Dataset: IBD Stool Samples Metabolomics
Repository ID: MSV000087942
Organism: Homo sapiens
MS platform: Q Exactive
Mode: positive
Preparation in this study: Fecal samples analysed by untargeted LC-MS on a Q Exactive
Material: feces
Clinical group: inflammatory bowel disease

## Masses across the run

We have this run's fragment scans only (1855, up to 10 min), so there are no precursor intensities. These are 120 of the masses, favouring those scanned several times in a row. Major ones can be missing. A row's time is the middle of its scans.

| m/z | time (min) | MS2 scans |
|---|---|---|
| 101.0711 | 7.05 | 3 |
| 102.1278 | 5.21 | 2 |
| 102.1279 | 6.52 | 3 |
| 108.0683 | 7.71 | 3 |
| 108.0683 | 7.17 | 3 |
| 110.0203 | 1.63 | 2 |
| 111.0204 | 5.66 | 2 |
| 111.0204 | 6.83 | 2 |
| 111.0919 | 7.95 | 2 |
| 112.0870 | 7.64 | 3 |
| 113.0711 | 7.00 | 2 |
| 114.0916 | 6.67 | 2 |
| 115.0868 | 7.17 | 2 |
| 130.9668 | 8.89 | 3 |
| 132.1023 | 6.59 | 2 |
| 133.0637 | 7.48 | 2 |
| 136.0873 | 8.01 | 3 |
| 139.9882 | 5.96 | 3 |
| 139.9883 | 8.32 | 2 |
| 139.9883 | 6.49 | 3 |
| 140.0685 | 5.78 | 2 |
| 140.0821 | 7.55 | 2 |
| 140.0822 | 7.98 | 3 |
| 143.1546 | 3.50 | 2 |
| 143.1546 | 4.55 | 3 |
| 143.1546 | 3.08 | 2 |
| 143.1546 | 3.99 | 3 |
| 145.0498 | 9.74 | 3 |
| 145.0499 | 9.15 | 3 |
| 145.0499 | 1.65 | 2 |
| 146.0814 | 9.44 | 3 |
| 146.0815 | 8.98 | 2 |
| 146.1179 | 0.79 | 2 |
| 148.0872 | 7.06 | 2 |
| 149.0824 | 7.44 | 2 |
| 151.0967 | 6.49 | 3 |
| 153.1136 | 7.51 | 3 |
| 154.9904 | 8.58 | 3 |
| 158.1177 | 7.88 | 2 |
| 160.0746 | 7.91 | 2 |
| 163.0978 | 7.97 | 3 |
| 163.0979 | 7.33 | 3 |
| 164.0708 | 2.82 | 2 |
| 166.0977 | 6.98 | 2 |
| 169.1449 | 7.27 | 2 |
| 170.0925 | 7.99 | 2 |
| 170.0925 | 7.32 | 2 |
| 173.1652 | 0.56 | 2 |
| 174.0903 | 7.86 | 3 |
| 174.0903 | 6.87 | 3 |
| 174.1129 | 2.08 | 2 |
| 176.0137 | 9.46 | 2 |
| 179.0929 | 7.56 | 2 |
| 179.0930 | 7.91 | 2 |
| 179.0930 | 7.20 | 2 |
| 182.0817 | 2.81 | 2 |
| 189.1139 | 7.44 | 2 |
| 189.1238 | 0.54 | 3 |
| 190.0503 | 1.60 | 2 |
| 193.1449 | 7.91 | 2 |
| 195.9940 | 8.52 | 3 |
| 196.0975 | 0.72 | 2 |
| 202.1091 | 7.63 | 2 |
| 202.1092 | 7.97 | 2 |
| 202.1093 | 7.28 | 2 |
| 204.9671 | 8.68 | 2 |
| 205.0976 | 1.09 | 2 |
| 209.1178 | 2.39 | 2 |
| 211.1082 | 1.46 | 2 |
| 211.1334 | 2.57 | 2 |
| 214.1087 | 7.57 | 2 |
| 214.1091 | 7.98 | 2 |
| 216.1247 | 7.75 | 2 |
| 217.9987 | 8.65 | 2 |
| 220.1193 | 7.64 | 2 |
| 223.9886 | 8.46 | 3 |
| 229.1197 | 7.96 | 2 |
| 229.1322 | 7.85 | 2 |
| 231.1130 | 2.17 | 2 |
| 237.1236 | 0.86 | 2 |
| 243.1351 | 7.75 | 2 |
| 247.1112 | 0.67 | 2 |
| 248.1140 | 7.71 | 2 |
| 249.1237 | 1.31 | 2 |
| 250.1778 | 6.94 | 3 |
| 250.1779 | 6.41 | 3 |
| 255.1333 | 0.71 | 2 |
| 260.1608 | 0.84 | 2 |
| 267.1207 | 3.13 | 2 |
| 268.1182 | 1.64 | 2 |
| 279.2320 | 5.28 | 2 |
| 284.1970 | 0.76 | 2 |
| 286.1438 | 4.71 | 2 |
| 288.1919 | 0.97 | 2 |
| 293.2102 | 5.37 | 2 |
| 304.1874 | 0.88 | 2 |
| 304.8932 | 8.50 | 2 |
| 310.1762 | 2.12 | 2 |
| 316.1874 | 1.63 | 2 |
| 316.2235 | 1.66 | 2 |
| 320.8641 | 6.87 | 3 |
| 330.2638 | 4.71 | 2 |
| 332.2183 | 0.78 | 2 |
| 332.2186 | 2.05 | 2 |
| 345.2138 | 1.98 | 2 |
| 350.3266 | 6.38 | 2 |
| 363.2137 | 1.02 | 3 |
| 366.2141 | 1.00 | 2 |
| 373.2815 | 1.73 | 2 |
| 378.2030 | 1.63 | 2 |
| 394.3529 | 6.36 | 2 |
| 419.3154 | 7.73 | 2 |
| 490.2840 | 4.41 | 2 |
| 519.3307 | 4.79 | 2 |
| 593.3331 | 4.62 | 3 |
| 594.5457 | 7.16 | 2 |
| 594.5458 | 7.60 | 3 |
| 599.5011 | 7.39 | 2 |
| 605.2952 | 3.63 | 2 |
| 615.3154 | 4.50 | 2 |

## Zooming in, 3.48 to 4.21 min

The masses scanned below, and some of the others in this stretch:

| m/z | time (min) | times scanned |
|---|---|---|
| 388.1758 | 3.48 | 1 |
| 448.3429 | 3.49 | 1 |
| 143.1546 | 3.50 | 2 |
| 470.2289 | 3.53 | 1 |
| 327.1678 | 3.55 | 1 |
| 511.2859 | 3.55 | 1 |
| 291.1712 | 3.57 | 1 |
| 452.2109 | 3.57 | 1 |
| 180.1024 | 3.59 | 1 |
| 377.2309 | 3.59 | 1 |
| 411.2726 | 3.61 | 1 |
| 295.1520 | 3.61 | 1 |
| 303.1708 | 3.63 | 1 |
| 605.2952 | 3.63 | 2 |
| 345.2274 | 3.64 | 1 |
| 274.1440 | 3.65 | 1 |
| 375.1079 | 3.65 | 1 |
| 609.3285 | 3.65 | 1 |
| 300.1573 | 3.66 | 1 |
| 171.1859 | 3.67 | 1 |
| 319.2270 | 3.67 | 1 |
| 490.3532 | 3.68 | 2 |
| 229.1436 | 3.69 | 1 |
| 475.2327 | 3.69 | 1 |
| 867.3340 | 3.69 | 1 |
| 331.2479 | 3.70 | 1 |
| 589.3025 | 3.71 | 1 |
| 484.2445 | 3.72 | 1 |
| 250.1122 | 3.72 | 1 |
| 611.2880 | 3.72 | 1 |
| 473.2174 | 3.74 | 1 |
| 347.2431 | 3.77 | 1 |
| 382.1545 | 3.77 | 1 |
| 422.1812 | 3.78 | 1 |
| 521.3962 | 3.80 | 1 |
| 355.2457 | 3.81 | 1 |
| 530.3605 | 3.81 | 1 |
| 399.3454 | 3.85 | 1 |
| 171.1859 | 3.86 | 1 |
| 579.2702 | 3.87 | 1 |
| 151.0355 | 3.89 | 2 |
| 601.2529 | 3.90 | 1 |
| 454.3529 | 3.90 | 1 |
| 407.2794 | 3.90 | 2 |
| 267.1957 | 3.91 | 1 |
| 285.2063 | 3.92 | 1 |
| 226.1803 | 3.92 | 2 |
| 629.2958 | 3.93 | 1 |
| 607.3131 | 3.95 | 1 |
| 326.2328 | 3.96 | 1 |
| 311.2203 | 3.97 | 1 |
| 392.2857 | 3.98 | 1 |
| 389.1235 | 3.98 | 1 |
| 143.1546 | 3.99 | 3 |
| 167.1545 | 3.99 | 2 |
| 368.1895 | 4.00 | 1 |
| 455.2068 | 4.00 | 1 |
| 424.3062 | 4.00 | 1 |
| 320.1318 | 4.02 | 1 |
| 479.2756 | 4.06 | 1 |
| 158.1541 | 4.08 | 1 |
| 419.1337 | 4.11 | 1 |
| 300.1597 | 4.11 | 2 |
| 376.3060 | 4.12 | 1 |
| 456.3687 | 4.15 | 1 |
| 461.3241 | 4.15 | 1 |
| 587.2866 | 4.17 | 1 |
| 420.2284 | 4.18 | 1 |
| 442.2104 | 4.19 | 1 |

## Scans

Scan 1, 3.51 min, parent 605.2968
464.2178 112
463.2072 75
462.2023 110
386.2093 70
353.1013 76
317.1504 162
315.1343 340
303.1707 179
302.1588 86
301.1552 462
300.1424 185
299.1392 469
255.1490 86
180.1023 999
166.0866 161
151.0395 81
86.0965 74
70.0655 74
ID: Best ion formula, uncertain: C33H41N4O7+. Likely class: Tetrapyrroles and derivatives.
Fragment ions: 464.2178 C26H30N3O5+; 462.2023 C26H28N3O5+; 317.1504 C17H21N2O4+; 315.1343 C17H19N2O4+; 303.1707 C17H23N2O3+; 301.1552 C17H21N2O3+; 299.1392 C17H19N2O3+; 255.1490 C16H19N2O+; 180.1023 C10H14NO2+; 166.0866 C9H12NO2+; 151.0395 C8H7O3+; 86.0965 C5H12N+; 70.0655 C4H8N+

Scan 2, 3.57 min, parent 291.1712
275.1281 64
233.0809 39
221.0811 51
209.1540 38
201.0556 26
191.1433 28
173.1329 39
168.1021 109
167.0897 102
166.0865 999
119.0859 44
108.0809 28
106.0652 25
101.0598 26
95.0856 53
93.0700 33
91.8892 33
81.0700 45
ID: Best ion formula, uncertain: C16H23N2O3+.
Fragment ions: 168.1021 C9H14NO2+; 166.0865 C9H12NO2+; 119.0859 C9H11+; 95.0856 C7H11+; 81.0700 C6H9+
Ranked candidates for C16H22N2O3 [M+H]+: 3-[N-(cyclohexylcarbamoyl)anilino]propanoic acid, O=C(O)CCN(C(=O)NC1CCCCC1)c1ccccc1, p=6%; 3-[N-(cyclopentylmethylcarbamoyl)anilino]propanoic acid, O=C(O)CCN(C(=O)NCC1CCCC1)c1ccccc1, p=4%; none of these, p=90%

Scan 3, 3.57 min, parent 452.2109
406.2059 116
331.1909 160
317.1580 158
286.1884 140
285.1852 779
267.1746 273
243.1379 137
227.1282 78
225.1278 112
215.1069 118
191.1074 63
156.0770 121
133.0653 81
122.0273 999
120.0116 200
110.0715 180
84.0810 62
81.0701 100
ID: Likely formula C23H33NO6S ([M+H]+, ion C23H34NO6S+).
Fragment ions: 406.2059 C22H32NO4S+ (loss of CH2O2); 331.1909 C20H27O4+; 317.1580 C19H25O2S+; 285.1852 C19H25O2+; 267.1746 C19H23O+; 243.1379 C16H19O2+; 227.1282 C12H19O4+; 225.1278 C16H17O+; 215.1069 C14H15O2+; 191.1074 C12H15O2+; 133.0653 C9H9O+; 122.0273 C3H8NO2S+; 120.0116 C3H6NO2S+; 84.0810 C5H10N+; 81.0701 C6H9+

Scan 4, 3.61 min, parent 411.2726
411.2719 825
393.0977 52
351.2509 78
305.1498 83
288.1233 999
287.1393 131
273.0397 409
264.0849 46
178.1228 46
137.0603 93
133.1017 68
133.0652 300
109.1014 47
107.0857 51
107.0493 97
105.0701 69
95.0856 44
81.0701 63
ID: Low-mass fragments fit 137.0603 C8H9O2+, 133.1017 C10H13+, 107.0857 C8H11+, 107.0493 C7H7O+, 105.0701 C8H9+, 81.0701 C6H9+.

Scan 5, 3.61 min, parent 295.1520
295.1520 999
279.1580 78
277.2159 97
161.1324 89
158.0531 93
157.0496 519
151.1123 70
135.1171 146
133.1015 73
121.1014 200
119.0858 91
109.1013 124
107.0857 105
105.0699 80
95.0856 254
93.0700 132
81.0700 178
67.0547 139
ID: Low-mass fragments fit 161.1324 C12H17+, 151.1123 C10H15O+, 135.1171 C10H15+, 133.1015 C10H13+, 121.1014 C9H13+, 119.0858 C9H11+, 109.1013 C8H13+, 107.0857 C8H11+, 105.0699 C8H9+, 95.0856 C7H11+, 93.0700 C7H9+, 81.0700 C6H9+, 67.0547 C5H7+. Ranked ion formulas (unconfirmed): C14H24NaO5+ 0.10.

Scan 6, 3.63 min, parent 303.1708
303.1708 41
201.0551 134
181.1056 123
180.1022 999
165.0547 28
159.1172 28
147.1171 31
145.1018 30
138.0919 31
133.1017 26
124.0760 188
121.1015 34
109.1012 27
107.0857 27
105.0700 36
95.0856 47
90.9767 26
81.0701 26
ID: Best ion formula, uncertain: C17H23N2O3+.
Fragment ions: 303.1708 C17H23N2O3+ (precursor); 201.0551 C12H9O3+; 180.1022 C10H14NO2+; 124.0760 C7H10NO+; 95.0856 C7H11+

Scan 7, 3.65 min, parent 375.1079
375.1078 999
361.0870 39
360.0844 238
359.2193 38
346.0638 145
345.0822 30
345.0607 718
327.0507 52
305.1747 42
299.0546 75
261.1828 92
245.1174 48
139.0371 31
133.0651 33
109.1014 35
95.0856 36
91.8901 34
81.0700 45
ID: Likely formula C19H18O8 ([M+H]+, ion C19H19O8+). Likely class: Flavonoids.
Fragment ions: 375.1078 C19H19O8+ (precursor); 360.0844 C18H16O8+•; 345.0607 C17H13O8+ (loss of C2H6); 327.0507 C17H11O7+; 299.0546 C16H11O6+ (loss of C3H8O2); 245.1174 C15H17O3+; 133.0651 C9H9O+; 109.1014 C8H13+; 95.0856 C7H11+; 81.0700 C6H9+
Ranked candidates for C19H18O8 [M+H]+: Ternatin, COc1cc(-c2oc3c(OC)c(OC)cc(O)c3c(=O)c2OC)ccc1O, p=8%; skullcapflavone II, COc1cccc(O)c1-c1cc(=O)c2c(O)c(OC)c(OC)c(OC)c2o1, p=5%; 8-Methoxycirsilineol, COc1cc(-c2cc(=O)c3c(O)c(OC)c(OC)c(OC)c3o2)ccc1O, p=4%; none of these, p=83%

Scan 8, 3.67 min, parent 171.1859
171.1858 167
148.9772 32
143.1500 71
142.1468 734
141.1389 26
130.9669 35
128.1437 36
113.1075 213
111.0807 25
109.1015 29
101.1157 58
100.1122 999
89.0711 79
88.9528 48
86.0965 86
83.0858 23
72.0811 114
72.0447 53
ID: Likely formula C10H22N2 ([M+H]+, ion C10H23N2+).
Fragment ions: 171.1858 C10H23N2+ (precursor); 113.1075 C6H13N2+ (loss of C4H10); 100.1122 C6H14N+ (loss of C4H9N); 86.0965 C5H12N+ (loss of C5H11N); 72.0811 C4H10N+ (loss of C6H13N)
Ranked candidates for C10H22N2 [M+H]+: N,N,N',N'-tetraethylethene-1,2-diamine, CCN(C=CN(CC)CC)CC, p=17%; none of these, p=83%

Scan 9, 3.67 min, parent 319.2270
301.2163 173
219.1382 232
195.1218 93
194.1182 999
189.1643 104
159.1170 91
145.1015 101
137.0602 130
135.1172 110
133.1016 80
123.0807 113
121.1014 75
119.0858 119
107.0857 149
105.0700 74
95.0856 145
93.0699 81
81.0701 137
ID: Ion formula C20H31O3+; adduct and structure open.
Fragment ions: 301.2163 C20H29O2+ (loss of H2O); 219.1382 C14H19O2+; 189.1643 C14H21+; 159.1170 C12H15+; 145.1015 C11H13+; 137.0602 C8H9O2+; 135.1172 C10H15+; 133.1016 C10H13+; 123.0807 C8H11O+; 121.1014 C9H13+; 119.0858 C9H11+; 107.0857 C8H11+; 105.0700 C8H9+; 95.0856 C7H11+; 93.0699 C7H9+; 81.0701 C6H9+

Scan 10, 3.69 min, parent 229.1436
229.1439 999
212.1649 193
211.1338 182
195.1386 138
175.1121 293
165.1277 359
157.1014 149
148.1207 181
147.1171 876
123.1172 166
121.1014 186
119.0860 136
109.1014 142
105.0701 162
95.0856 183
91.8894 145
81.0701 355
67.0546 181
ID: Mass differences fit H2O to 211.1338, 3 H2O to 175.1121, CH2O2 + H2O to 165.1277. Low-mass fragments fit 165.1277 C11H17O+, 123.1172 C9H15+, 121.1014 C9H13+, 109.1014 C8H13+, 95.0856 C7H11+, 81.0701 C6H9+, 67.0546 C5H7+.

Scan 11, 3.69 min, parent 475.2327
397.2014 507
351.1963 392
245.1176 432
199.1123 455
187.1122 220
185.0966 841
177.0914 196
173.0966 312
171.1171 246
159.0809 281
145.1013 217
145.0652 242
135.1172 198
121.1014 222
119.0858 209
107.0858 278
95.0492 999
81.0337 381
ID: Likely formula C26H34O8 ([M+H]+, ion C26H35O8+).
Fragment ions: 397.2014 C24H29O5+ (loss of C2H6O3); 351.1963 C23H27O3+; 245.1176 C15H17O3+; 199.1123 C14H15O+; 187.1122 C13H15O+; 185.0966 C13H13O+; 177.0914 C11H13O2+; 173.0966 C12H13O+; 171.1171 C13H15+; 159.0809 C11H11O+; 145.1013 C11H13+; 145.0652 C10H9O+; 135.1172 C10H15+; 121.1014 C9H13+; 119.0858 C9H11+; 107.0858 C8H11+; 95.0492 C6H7O+; 81.0337 C5H5O+

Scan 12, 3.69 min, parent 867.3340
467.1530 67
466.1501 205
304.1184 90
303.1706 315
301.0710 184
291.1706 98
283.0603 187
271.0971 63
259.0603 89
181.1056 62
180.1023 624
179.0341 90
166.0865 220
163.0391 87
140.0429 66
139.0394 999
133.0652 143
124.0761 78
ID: Low-mass fragments fit 139.0394 C7H7O3+, 124.0761 C7H10NO+.

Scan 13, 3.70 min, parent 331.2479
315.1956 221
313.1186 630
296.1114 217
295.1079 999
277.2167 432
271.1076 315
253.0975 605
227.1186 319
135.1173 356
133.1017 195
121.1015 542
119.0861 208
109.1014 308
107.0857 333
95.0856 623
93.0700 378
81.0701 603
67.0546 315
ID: Best ion formula, uncertain: C18H35O5+.
Fragment ions: 277.2167 C18H29O2+ (loss of 3 H2O); 135.1173 C10H15+; 133.1017 C10H13+; 121.1015 C9H13+; 119.0861 C9H11+; 109.1014 C8H13+; 107.0857 C8H11+; 95.0856 C7H11+; 93.0700 C7H9+; 81.0701 C6H9+; 67.0546 C5H7+

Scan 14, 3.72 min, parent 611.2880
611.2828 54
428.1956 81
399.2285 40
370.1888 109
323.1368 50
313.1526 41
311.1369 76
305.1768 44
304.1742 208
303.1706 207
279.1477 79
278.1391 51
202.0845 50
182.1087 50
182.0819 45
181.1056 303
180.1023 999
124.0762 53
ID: Likely formula C33H40N4O6 ([M+Na]+, ion C33H40N4NaO6+). Likely class: Tetrapyrroles and derivatives.
Fragment ions: 611.2828 C33H40N4NaO6+ (precursor); 428.1956 C24H27N3NaO3+; 370.1888 C22H25N3NaO+; 313.1526 C16H22N2NaO3+; 311.1369 C16H20N2NaO3+; 304.1742 C12H27NNaO6+; 303.1706 C17H23N2O3+; 279.1477 C16H20N2NaO+; 278.1391 C15H20NO4+; 202.0845 C10H13NNaO2+; 182.0819 C9H12NO3+; 180.1023 C10H14NO2+; 124.0762 C7H10NO+
Ranked candidates for C33H40N4O6 [M+Na]+: C=CC1=C(C)C(Cc2[nH]c(Cc3[nH]c(CC4NC(=O)C(C)=C4C=C)c(C)c3CCC(=O)O)c(CCC(=O)O)c2C)NC1=O, p=23%; none of these, p=77%

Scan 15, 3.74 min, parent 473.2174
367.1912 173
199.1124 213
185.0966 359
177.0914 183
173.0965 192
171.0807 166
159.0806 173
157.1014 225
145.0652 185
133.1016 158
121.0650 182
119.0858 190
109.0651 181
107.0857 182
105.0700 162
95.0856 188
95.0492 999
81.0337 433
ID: Likely formula C26H32O8 ([M+H]+, ion C26H33O8+).
Fragment ions: 367.1912 C23H27O4+; 199.1124 C14H15O+; 185.0966 C13H13O+; 177.0914 C11H13O2+; 173.0965 C12H13O+; 171.0807 C12H11O+; 159.0806 C11H11O+; 157.1014 C12H13+; 145.0652 C10H9O+; 133.1016 C10H13+; 121.0650 C8H9O+; 119.0858 C9H11+; 109.0651 C7H9O+; 107.0857 C8H11+; 105.0700 C8H9+; 95.0856 C7H11+; 95.0492 C6H7O+; 81.0337 C5H5O+
Ranked candidates for C26H32O8 [M+H]+: deoxylimonoic acid, CC1=C2CC(=O)OC(c3ccoc3)C2(C)CCC1C12COC(=O)CC1OC(C)(C)C2CC(=O)O, p=26%; C=C1C2CCC3(C)C(c4ccoc4)OC(=O)CC13OC1CC(=O)OC(C)(C)C(C(=O)OC)C12C, p=6%; CC1(C)OC2CC(=O)OCC23C1CC(=O)C1(C)C3CCC2(C)C(c3ccoc3)OC(=O)CC21O, p=4%; C=C1C2CCC3(C)C(c4ccoc4)OC(=O)CC13OC1CC(=O)C(C)(C)C(C(O)C(=O)O)C12C, p=4%; none of these, p=60%

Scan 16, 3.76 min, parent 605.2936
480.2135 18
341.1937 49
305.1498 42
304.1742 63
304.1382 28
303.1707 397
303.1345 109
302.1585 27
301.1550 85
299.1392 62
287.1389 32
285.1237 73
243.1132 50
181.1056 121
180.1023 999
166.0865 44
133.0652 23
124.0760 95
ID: Low-mass fragments fit 124.0760 C7H10NO+.

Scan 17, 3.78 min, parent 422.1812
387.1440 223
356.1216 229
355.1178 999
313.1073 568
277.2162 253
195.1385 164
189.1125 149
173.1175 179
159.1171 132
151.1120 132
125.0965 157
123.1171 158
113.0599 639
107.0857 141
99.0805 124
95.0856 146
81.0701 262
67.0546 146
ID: Best ion formula, uncertain: C21H28NO8+.
Fragment ions: 387.1440 C21H23O7+ (loss of H2O + NH3); 355.1178 C20H19O6+; 313.1073 C18H17O5+; 195.1385 C12H19O2+; 189.1125 C9H17O4+; 173.1175 C9H17O3+; 159.1171 C12H15+; 151.1120 C10H15O+; 125.0965 C8H13O+; 123.1171 C9H15+; 113.0599 C6H9O2+; 107.0857 C8H11+; 99.0805 C6H11O+; 95.0856 C7H11+; 81.0701 C6H9+; 67.0546 C5H7+

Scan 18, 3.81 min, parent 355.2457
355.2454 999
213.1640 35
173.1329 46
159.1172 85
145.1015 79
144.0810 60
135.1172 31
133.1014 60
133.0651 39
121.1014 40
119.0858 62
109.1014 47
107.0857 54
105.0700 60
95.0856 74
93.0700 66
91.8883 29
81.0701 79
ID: Low-mass fragments fit 173.1329 C13H17+, 159.1172 C12H15+, 145.1015 C11H13+, 144.0810 C10H10N+, 135.1172 C10H15+, 133.1014 C10H13+, 121.1014 C9H13+, 119.0858 C9H11+, 109.1014 C8H13+, 107.0857 C8H11+, 105.0700 C8H9+, 95.0856 C7H11+, 93.0700 C7H9+, 81.0701 C6H9+.

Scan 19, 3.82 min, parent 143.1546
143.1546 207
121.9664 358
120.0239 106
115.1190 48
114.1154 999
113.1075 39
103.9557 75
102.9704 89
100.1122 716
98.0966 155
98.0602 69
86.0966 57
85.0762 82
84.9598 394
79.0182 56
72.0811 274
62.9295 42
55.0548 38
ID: Likely formula C8H18N2 ([M+H]+, ion C8H19N2+).
Fragment ions: 143.1546 C8H19N2+ (precursor); 100.1122 C6H14N+ (loss of C2H5N); 98.0966 C6H12N+ (loss of C2H7N); 86.0966 C5H12N+ (loss of C3H7N); 85.0762 C4H9N2+ (loss of C4H10); 72.0811 C4H10N+ (loss of C4H9N)

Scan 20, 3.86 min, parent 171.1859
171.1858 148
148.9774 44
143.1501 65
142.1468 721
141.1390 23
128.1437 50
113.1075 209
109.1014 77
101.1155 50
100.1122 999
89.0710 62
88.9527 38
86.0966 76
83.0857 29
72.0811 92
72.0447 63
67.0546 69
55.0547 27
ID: Likely formula C10H22N2 ([M+H]+, ion C10H23N2+).
Fragment ions: 171.1858 C10H23N2+ (precursor); 128.1437 C8H18N+ (loss of C2H5N); 113.1075 C6H13N2+ (loss of C4H10); 100.1122 C6H14N+ (loss of C4H9N); 86.0966 C5H12N+ (loss of C5H11N); 72.0811 C4H10N+ (loss of C6H13N); 67.0546 C5H7+
Ranked candidates for C10H22N2 [M+H]+: N,N,N',N'-tetraethylethene-1,2-diamine, CCN(C=CN(CC)CC)CC, p=17%; none of these, p=83%

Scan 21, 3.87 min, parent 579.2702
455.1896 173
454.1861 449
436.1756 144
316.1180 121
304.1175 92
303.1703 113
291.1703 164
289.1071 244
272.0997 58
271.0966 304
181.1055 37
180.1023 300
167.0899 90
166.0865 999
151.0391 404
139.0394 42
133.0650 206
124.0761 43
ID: Best ion formula, uncertain: C32H39N2O8+.
Fragment ions: 454.1861 C25H28NO7+; 436.1756 C25H26NO6+; 316.1180 C17H18NO5+; 304.1175 C16H18NO5+; 303.1703 C17H23N2O3+; 291.1703 C16H23N2O3+; 289.1071 C16H17O5+; 271.0966 C16H15O4+; 180.1023 C10H14NO2+; 166.0865 C9H12NO2+; 151.0391 C8H7O3+; 139.0394 C7H7O3+; 133.0650 C9H9O+; 124.0761 C7H10NO+

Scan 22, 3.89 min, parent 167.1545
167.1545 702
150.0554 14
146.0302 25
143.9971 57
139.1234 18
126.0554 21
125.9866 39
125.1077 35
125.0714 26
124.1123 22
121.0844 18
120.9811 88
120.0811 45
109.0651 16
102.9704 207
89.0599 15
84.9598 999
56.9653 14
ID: Best ion formula, uncertain: C10H19N2+. The call may need more than this one scan. Much of the strong signal is not assigned to this ion.

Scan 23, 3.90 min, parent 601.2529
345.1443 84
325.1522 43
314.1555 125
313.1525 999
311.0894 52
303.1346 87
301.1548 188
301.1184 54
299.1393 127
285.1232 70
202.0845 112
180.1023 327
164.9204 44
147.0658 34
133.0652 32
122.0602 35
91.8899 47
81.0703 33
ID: Ranked ion formulas (unconfirmed): C32H38N2NaO8+ 0.15.

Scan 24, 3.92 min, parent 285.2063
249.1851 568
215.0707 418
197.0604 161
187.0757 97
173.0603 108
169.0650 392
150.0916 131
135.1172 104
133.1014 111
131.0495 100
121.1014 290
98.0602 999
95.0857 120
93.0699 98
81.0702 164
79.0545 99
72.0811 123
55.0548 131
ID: Ion formula C16H29O4+; adduct and structure open. This scan alone may not settle the call. Much of the strong signal is not assigned to this ion.

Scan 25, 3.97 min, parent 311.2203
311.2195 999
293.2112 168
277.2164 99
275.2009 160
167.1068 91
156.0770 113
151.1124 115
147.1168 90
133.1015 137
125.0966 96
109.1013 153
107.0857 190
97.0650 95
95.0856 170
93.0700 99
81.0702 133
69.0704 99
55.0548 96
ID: Likely formula C16H32O4 ([M+Na]+, ion C16H32NaO4+). This ion alone may not settle the call.
Fragment ions: 311.2195 C16H32NaO4+ (precursor); 167.1068 C10H15O2+; 151.1124 C10H15O+; 147.1168 C11H15+; 133.1015 C10H13+; 125.0966 C8H13O+; 109.1013 C8H13+; 107.0857 C8H11+; 97.0650 C6H9O+; 95.0856 C7H11+; 93.0700 C7H9+; 81.0702 C6H9+; 69.0704 C5H9+; 55.0548 C4H7+

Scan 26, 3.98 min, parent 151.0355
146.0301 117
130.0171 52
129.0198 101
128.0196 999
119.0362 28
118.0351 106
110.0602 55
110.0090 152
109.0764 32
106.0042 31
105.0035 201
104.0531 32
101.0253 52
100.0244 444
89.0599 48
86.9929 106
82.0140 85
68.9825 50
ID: Reads as magnesium adduct ion (MgC5H7N2O2+).

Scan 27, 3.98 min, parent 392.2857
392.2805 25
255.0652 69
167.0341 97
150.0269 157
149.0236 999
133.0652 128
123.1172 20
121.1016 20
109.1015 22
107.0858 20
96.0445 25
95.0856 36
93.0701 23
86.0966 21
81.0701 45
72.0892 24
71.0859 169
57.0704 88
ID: Low-mass fragments fit 71.0859 C5H11+, 57.0704 C4H9+.

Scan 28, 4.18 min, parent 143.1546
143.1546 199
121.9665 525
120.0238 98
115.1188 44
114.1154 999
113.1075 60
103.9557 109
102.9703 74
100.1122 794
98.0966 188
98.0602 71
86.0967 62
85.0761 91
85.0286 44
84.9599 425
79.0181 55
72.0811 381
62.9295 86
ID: Likely formula C8H18N2 ([M+H]+, ion C8H19N2+).
Fragment ions: 143.1546 C8H19N2+ (precursor); 113.1075 C6H13N2+ (loss of C2H6); 100.1122 C6H14N+ (loss of C2H5N); 98.0966 C6H12N+ (loss of C2H7N); 86.0967 C5H12N+ (loss of C3H7N); 85.0761 C4H9N2+ (loss of C4H10); 72.0811 C4H10N+ (loss of C4H9N)

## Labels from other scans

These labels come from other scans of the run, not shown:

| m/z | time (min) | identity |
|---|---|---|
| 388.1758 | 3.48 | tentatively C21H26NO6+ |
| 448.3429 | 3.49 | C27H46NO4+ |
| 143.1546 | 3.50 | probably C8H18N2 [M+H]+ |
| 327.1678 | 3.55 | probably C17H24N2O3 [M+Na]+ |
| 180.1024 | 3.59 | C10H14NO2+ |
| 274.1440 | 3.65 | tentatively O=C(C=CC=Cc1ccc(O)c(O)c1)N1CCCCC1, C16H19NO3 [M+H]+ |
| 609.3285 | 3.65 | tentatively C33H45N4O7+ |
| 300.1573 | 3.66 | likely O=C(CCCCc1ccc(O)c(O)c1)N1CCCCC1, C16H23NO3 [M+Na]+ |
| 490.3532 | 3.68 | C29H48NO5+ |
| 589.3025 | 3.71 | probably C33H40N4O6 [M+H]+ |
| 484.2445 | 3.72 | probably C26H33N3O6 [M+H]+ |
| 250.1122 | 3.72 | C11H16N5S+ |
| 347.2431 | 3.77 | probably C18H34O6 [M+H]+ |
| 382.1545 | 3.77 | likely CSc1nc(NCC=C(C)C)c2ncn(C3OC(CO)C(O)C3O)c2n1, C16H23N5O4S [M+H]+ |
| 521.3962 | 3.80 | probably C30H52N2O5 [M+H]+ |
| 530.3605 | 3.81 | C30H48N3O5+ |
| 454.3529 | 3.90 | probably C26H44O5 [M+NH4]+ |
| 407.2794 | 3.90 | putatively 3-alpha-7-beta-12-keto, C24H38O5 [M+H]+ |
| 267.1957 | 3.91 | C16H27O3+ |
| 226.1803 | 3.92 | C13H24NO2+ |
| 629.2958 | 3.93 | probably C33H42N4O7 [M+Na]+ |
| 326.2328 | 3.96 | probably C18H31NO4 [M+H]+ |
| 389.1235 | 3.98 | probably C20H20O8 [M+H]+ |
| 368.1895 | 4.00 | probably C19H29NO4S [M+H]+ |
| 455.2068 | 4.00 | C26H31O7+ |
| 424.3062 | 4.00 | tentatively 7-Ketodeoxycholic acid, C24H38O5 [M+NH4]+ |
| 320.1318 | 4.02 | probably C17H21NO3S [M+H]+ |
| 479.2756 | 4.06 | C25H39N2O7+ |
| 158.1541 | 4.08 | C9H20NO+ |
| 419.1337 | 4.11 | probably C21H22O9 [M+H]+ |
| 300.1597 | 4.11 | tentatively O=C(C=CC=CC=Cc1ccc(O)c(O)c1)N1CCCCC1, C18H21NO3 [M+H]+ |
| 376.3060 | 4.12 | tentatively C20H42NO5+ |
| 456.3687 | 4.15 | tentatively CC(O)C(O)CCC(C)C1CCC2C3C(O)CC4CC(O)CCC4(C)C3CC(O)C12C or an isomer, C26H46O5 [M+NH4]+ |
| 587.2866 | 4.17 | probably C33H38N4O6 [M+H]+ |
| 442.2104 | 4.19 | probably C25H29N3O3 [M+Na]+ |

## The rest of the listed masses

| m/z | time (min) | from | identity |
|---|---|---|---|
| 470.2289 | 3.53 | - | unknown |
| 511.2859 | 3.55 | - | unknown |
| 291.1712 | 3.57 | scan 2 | tentatively C16H23N2O3+ |
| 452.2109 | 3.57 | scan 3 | probably C23H33NO6S [M+H]+ |
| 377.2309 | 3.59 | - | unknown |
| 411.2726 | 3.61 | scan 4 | unknown |
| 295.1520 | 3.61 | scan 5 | unknown |
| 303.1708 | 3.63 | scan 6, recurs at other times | tentatively C17H23N2O3+ (perhaps background, or a peak's tail) |
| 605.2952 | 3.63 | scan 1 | tentatively C33H41N4O7+ |
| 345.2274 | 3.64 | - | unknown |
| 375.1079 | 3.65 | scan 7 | probably C19H18O8 [M+H]+ |
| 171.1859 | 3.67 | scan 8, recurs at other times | probably C10H22N2 [M+H]+ (perhaps background, or a peak's tail) |
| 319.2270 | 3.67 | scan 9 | C20H31O3+ |
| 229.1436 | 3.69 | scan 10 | unknown |
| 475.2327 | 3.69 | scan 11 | probably C26H34O8 [M+H]+ |
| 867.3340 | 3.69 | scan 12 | unknown |
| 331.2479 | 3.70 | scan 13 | tentatively C18H35O5+ |
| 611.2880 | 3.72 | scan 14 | probably C33H40N4O6 [M+Na]+ |
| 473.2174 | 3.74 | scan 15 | probably C26H32O8 [M+H]+ |
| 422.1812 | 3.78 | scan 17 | tentatively C21H28NO8+ |
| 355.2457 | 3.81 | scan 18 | unknown |
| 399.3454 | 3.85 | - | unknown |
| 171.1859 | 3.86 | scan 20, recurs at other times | probably C10H22N2 [M+H]+ (perhaps background, or a peak's tail) |
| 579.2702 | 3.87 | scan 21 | tentatively C32H39N2O8+ |
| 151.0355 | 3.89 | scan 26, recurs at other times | probably a magnesium adduct ion (perhaps background, or a peak's tail) |
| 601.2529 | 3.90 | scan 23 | unknown |
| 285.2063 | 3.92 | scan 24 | probably C16H29O4+ (the spectrum may be mixed) |
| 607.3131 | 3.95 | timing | probably [M+H]+ of the molecule that gives 629.2958 (C33H42N4O7) |
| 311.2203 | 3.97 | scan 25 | probably C16H32O4 [M+Na]+ |
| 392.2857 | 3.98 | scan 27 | unknown |
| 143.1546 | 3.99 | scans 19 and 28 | probably C8H18N2 [M+H]+ |
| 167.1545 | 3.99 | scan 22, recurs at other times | tentatively C10H19N2+ (the spectrum may be mixed) (perhaps background, or a peak's tail) |
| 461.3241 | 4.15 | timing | probably [M+Na]+ of the molecule that gives 456.3687 (C26H46O5) |
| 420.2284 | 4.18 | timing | probably [M+H]+ of the molecule that gives 442.2104 (C25H29N3O3) |

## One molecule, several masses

- At 3.93 min, 2 masses probably come from one molecule, C33H42N4O7: 629.2958 [M+Na]+ and 607.3131 [M+H]+.
- At 4.15 min, 2 masses probably come from one molecule, tentatively CC(O)C(O)CCC(C)C1CCC2C3C(O)CC4CC(O)CCC4(C)C3CC(O)C12C or an isomer (C26H46O5): 456.3687 [M+NH4]+ and 461.3241 [M+Na]+.
- At 4.19 min, 2 masses probably come from one molecule, C25H29N3O3: 442.2104 [M+Na]+ and 420.2284 [M+H]+.